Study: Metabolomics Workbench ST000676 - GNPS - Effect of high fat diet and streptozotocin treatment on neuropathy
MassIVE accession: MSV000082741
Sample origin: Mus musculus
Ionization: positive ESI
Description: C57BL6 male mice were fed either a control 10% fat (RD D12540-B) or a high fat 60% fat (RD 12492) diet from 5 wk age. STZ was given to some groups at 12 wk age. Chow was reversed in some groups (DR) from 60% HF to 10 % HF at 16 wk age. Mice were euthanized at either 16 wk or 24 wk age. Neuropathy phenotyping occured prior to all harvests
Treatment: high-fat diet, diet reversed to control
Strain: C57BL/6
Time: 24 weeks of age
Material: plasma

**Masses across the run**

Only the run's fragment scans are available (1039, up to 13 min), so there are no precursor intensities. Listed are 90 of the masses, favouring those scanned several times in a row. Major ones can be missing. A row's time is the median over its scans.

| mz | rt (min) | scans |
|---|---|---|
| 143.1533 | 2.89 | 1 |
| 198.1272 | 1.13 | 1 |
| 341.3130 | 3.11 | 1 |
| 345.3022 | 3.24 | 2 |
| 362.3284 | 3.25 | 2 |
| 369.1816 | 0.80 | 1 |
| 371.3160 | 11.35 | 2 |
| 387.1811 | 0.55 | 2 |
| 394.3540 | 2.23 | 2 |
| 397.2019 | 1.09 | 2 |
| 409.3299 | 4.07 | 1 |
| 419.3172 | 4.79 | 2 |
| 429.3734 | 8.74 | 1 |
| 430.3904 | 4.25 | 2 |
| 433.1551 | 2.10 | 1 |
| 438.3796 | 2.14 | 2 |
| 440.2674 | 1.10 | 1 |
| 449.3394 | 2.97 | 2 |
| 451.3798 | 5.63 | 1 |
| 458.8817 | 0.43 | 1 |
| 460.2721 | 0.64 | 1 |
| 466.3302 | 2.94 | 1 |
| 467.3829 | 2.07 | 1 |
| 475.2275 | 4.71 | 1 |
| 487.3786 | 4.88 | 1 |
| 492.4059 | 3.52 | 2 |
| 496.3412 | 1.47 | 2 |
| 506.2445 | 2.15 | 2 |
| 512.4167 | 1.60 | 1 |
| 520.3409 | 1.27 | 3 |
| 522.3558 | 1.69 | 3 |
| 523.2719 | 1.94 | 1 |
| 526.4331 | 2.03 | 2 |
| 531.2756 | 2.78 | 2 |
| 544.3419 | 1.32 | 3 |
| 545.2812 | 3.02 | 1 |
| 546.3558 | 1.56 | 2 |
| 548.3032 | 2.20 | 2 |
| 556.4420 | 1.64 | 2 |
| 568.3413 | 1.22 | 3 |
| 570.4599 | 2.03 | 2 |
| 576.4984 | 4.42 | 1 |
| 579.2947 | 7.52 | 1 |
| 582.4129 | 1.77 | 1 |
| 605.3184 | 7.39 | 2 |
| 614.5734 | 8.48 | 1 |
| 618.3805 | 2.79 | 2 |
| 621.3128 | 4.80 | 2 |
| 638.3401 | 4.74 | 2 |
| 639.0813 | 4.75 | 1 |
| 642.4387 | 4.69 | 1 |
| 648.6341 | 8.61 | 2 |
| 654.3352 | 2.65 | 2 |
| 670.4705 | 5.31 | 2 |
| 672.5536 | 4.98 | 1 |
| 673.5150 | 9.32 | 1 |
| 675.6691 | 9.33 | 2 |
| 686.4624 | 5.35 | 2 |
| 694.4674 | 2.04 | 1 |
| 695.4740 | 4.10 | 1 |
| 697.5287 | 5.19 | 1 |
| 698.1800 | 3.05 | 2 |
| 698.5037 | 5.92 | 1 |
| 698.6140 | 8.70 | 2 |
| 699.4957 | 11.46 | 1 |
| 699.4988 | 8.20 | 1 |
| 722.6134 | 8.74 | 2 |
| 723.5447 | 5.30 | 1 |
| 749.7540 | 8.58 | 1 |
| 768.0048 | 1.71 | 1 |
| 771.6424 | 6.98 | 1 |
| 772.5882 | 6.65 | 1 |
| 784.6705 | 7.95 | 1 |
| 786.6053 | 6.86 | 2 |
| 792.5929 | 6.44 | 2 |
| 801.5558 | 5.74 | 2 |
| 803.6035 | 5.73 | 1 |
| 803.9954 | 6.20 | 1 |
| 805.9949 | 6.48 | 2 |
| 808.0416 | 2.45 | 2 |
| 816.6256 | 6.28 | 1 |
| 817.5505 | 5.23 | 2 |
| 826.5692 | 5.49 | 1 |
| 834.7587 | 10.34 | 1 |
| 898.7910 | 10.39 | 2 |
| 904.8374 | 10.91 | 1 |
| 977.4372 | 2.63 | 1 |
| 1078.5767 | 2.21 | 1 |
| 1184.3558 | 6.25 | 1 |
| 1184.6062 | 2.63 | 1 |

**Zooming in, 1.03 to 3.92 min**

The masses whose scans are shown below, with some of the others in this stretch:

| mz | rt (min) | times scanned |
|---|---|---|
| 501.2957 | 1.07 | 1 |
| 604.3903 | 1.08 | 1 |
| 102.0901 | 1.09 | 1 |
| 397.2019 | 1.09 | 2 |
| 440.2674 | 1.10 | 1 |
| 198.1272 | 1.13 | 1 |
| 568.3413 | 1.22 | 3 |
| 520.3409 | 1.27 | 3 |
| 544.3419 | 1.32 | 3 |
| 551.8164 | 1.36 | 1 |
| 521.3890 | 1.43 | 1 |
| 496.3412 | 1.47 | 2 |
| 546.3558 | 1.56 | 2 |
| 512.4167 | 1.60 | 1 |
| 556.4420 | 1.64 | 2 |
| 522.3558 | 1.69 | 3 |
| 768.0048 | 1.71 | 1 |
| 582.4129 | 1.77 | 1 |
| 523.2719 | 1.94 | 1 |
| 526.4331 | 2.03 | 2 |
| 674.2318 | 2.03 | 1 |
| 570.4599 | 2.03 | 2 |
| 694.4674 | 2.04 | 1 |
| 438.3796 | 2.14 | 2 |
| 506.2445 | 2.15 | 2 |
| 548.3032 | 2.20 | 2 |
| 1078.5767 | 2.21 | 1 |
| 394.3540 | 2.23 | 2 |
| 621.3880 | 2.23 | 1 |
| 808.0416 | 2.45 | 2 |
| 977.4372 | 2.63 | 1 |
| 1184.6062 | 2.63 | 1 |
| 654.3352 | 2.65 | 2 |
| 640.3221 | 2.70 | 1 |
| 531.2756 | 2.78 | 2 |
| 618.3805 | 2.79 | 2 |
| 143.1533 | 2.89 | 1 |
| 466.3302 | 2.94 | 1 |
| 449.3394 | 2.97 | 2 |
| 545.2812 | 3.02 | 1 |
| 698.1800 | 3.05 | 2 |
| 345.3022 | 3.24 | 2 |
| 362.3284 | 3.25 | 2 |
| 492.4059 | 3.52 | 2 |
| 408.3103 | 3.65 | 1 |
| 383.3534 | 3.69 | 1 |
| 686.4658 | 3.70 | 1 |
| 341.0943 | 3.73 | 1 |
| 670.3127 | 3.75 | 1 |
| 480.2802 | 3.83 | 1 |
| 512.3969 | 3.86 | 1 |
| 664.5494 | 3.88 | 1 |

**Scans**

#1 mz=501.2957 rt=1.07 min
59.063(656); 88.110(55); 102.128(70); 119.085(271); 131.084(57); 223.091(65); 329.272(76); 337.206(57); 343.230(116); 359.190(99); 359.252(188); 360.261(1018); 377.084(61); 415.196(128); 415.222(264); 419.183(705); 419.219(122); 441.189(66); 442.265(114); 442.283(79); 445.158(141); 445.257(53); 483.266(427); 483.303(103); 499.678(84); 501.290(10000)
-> Fragments with one fitting formula: 119.085 C9H11+, 102.128 C6H16N+.

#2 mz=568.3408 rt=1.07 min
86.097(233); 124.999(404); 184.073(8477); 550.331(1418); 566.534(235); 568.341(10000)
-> Tentatively the lipid LPC 22:6 (C30H50NO7P, [M+H]+).
Assigned peaks:
- m/z 124.999 C2H6O4P+
- m/z 184.073 C5H15NO4P+
- m/z 550.331 C30H49NO6P+ (H2O lost)
- m/z 568.341 C30H51NO7P+ (precursor)

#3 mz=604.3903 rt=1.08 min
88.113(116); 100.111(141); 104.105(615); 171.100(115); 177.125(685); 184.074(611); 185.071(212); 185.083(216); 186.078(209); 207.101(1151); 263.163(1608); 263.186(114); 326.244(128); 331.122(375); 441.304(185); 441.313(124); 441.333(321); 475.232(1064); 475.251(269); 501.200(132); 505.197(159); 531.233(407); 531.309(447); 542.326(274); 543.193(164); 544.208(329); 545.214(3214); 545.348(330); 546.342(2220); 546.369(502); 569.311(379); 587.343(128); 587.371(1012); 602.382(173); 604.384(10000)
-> Composition C34H54NO8+; not identified further. A better scan would help confirm this.

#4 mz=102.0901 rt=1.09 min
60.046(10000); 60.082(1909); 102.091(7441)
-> Tentative composition C5H12NO+.

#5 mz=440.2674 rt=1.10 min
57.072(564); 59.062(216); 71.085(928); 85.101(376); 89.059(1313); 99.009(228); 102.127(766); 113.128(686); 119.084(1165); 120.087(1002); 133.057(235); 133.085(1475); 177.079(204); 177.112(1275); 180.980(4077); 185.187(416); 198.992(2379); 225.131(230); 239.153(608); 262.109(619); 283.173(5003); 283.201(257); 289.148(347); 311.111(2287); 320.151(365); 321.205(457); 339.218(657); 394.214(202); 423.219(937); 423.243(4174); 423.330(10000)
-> Tentative composition C20H42NO7S+.
Assigned peaks:
- m/z 71.085 C5H11+
- m/z 89.059 C4H9O2+
- m/z 119.084 C9H11+
- m/z 133.085 C6H13O3+
- m/z 177.112 C8H17O4+
- m/z 180.980 C4H5O6S+
- m/z 283.173 C12H27O7+
- m/z 321.205 C19H29O4+
- m/z 423.243 C20H39O7S+ (NH3 lost)

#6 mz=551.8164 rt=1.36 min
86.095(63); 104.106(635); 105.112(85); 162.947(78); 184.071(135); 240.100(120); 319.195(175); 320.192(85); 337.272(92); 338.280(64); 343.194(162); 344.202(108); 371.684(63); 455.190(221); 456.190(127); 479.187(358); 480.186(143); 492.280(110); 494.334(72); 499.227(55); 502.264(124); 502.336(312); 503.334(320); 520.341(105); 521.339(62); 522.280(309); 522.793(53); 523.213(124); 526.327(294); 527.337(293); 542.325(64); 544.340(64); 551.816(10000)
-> Fragments with one fitting formula: 104.106 C5H14NO+, 86.095 C5H12N+.

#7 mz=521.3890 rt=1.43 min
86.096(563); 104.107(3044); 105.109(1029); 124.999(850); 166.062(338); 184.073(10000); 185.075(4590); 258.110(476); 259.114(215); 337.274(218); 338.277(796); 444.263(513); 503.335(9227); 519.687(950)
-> Fragments with one fitting formula: 104.107 C5H14NO+, 86.096 C5H12N+.

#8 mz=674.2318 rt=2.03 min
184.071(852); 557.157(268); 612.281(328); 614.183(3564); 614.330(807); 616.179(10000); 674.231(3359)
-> Ranked ion formulas (unconfirmed): C33H40NO12S+ 0.08.

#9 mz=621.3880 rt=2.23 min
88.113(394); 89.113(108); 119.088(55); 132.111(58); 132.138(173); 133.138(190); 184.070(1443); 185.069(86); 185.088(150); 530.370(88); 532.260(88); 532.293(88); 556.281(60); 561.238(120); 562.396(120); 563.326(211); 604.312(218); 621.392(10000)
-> Fragments with one fitting formula: 132.138 C7H18NO+, 88.113 C5H14N+.

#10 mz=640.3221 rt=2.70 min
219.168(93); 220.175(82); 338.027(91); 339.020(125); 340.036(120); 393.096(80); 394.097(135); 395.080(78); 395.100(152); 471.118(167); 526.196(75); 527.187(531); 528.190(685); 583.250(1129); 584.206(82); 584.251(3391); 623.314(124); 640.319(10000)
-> Neutral losses: C4H8 to 584.251. Ranked ion formulas (unconfirmed): C28H50NO15+ 0.42.

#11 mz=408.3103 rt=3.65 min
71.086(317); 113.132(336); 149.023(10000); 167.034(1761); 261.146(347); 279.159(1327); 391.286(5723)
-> C24H42NO4+; most likely C24H38O4 as [M+NH4]+. No structure assigned. Class: Benzene and substituted derivatives.
Assigned peaks:
- m/z 149.023 C8H5O3+
- m/z 167.034 C8H7O4+
- m/z 279.159 C16H23O4+
- m/z 391.286 C24H39O4+ (NH3 lost)

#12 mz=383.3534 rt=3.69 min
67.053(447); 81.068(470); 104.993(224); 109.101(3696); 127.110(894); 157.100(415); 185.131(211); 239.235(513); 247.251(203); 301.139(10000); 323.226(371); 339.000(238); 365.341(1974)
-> Tentative composition C24H47O3+.

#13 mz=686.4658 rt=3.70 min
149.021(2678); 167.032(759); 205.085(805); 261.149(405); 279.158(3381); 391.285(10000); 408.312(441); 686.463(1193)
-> Tentative composition C40H64NO8+. Another ion of the same compound would help confirm this.
Assigned peaks:
- m/z 205.085 C12H13O3+
- m/z 261.149 C16H21O3+
- m/z 279.158 C16H23O4+
- m/z 391.285 C24H39O4+
- m/z 408.312 C24H42NO4+
- m/z 686.463 C40H64NO8+ (precursor)

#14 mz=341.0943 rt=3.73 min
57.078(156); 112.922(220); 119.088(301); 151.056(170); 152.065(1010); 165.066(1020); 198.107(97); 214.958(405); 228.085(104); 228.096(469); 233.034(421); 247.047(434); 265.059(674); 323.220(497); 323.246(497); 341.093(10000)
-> C19H18O4P+; most likely C19H17O4P as [M+H]+. No structure assigned.

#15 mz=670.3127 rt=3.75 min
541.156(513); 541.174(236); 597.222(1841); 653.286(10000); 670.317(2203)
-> Ranked ion formulas (unconfirmed): C38H44N3O8+ 0.15; C35H45FN3O9+ 0.10.

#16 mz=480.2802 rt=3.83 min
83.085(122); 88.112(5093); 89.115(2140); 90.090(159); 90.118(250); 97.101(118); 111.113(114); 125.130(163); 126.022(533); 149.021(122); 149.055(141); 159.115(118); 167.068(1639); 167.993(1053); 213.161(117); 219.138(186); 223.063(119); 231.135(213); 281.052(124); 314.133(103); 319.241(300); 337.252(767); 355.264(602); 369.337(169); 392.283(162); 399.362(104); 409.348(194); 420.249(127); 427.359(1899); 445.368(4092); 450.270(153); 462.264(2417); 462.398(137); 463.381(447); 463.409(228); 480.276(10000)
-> Tentative composition C26H42NO5S+. Another ion of the same compound would help confirm this.
Assigned peaks:
- m/z 88.112 C5H14N+
- m/z 126.022 C2H8NO3S+
- m/z 319.241 C24H31+
- m/z 337.252 C24H33O+
- m/z 462.264 C26H40NO4S+ (H2O lost)
- m/z 480.276 C26H42NO5S+ (precursor)

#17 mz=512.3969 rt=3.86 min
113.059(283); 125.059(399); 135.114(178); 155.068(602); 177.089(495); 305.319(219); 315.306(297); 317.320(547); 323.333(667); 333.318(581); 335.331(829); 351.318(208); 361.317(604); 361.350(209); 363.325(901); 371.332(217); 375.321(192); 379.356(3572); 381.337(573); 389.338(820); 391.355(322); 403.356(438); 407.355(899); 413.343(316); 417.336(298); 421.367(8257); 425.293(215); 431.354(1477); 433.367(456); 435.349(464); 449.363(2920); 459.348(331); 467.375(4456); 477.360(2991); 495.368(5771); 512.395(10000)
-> C29H54NO6+; most likely C29H50O6 as [M+NH4]+. No structure assigned.
Assigned peaks:
- m/z 125.059 C7H9O2+
- m/z 177.089 C11H13O2+
- m/z 317.320 C23H41+
- m/z 335.331 C23H43O+
- m/z 363.325 C24H43O2+
- m/z 379.356 C25H47O2+
- m/z 381.337 C24H45O3+
- m/z 389.338 C26H45O2+
- m/z 403.356 C27H47O2+
- m/z 421.367 C27H49O3+ (C2H5NO3 lost)
- m/z 431.354 C28H47O3+
- m/z 433.367 C28H49O3+ (CH5NO3 lost)
- m/z 435.349 C27H47O4+ (C2H7NO2 lost)
- m/z 449.363 C28H49O4+ (CH5NO2 lost)
- m/z 459.348 C29H47O4+ (2 H2O + NH3 lost)
- m/z 467.375 C28H51O5+ (CH3NO lost)
- m/z 495.368 C29H51O6+ (NH3 lost)
- m/z 512.395 C29H54NO6+ (precursor)

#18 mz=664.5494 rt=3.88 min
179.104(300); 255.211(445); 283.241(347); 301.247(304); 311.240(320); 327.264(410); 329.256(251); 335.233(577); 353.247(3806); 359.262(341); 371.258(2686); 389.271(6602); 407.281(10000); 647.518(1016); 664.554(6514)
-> Tentative composition C40H74NO6+.
Assigned peaks:
- m/z 255.211 C19H27+
- m/z 353.247 C24H33O2+
- m/z 407.281 C24H39O5+
- m/z 647.518 C40H71O6+ (NH3 lost)
- m/z 664.554 C40H74NO6+ (precursor)

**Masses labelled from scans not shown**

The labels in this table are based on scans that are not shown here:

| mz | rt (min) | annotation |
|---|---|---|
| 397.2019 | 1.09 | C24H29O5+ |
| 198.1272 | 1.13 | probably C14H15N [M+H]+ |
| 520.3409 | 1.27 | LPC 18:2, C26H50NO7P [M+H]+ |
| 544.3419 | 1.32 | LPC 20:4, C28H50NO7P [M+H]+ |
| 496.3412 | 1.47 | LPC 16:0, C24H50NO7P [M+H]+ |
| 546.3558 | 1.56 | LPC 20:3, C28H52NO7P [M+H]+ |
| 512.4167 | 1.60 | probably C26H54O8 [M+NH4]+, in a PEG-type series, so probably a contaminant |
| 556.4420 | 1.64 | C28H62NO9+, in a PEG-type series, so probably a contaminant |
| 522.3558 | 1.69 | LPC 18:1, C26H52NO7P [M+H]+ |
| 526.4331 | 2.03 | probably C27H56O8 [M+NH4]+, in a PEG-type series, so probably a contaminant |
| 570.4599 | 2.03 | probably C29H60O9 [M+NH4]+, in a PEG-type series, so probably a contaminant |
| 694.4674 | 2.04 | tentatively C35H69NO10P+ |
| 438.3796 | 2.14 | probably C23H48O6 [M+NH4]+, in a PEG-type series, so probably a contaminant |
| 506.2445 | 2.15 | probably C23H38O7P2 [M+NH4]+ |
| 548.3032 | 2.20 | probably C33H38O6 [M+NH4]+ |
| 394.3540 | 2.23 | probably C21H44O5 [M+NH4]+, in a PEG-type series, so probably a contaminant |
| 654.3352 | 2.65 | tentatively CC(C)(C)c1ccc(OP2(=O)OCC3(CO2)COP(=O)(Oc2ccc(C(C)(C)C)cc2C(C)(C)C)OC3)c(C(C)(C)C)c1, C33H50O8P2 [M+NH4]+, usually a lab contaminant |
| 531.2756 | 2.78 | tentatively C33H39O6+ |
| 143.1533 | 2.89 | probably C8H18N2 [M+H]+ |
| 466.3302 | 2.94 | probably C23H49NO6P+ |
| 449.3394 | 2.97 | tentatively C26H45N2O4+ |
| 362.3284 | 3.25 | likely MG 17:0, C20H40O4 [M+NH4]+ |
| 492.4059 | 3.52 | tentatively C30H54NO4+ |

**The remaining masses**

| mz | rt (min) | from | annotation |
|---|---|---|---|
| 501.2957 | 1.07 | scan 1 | unlabelled |
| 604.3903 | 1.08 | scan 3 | probably C34H54NO8+ |
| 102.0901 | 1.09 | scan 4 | tentatively C5H12NO+ |
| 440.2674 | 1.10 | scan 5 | tentatively C20H42NO7S+ |
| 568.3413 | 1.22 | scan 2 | tentatively LPC 22:6, C30H50NO7P [M+H]+ |
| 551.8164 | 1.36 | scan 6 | unlabelled |
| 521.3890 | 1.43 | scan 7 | unlabelled |
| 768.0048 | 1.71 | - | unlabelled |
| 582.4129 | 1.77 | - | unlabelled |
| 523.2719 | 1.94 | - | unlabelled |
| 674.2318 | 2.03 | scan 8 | unlabelled |
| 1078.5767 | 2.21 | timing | probably [2M+NH4]+ of the molecule that gives 548.3032 (C33H38O6) |
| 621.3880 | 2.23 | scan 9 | unlabelled |
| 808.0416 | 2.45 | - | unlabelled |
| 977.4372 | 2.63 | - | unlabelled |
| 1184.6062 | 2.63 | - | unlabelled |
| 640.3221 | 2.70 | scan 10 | unlabelled |
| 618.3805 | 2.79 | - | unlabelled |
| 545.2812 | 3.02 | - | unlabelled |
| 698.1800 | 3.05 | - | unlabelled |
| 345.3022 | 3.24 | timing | probably [M+H]+ of the molecule that gives 362.3284 (likely MG 17:0) |
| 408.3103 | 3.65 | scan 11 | probably C24H38O4 [M+NH4]+ |
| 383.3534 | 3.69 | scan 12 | tentatively C24H47O3+ |
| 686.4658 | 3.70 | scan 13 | tentatively C40H64NO8+ |
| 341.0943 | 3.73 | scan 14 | probably C19H17O4P [M+H]+ |
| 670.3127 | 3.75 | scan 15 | unlabelled |
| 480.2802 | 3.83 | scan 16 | tentatively C26H42NO5S+ |
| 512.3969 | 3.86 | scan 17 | probably C29H50O6 [M+NH4]+ |
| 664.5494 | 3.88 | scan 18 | tentatively C40H74NO6+ |

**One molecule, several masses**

- At 2.20 min, 2 masses probably come from one molecule, C33H38O6: 548.3032 [M+NH4]+ and 1078.5767 [2M+NH4]+.
- At 3.25 min, 2 masses probably come from one molecule, likely MG 17:0 (C20H40O4): 362.3284 [M+NH4]+ and 345.3022 [M+H]+.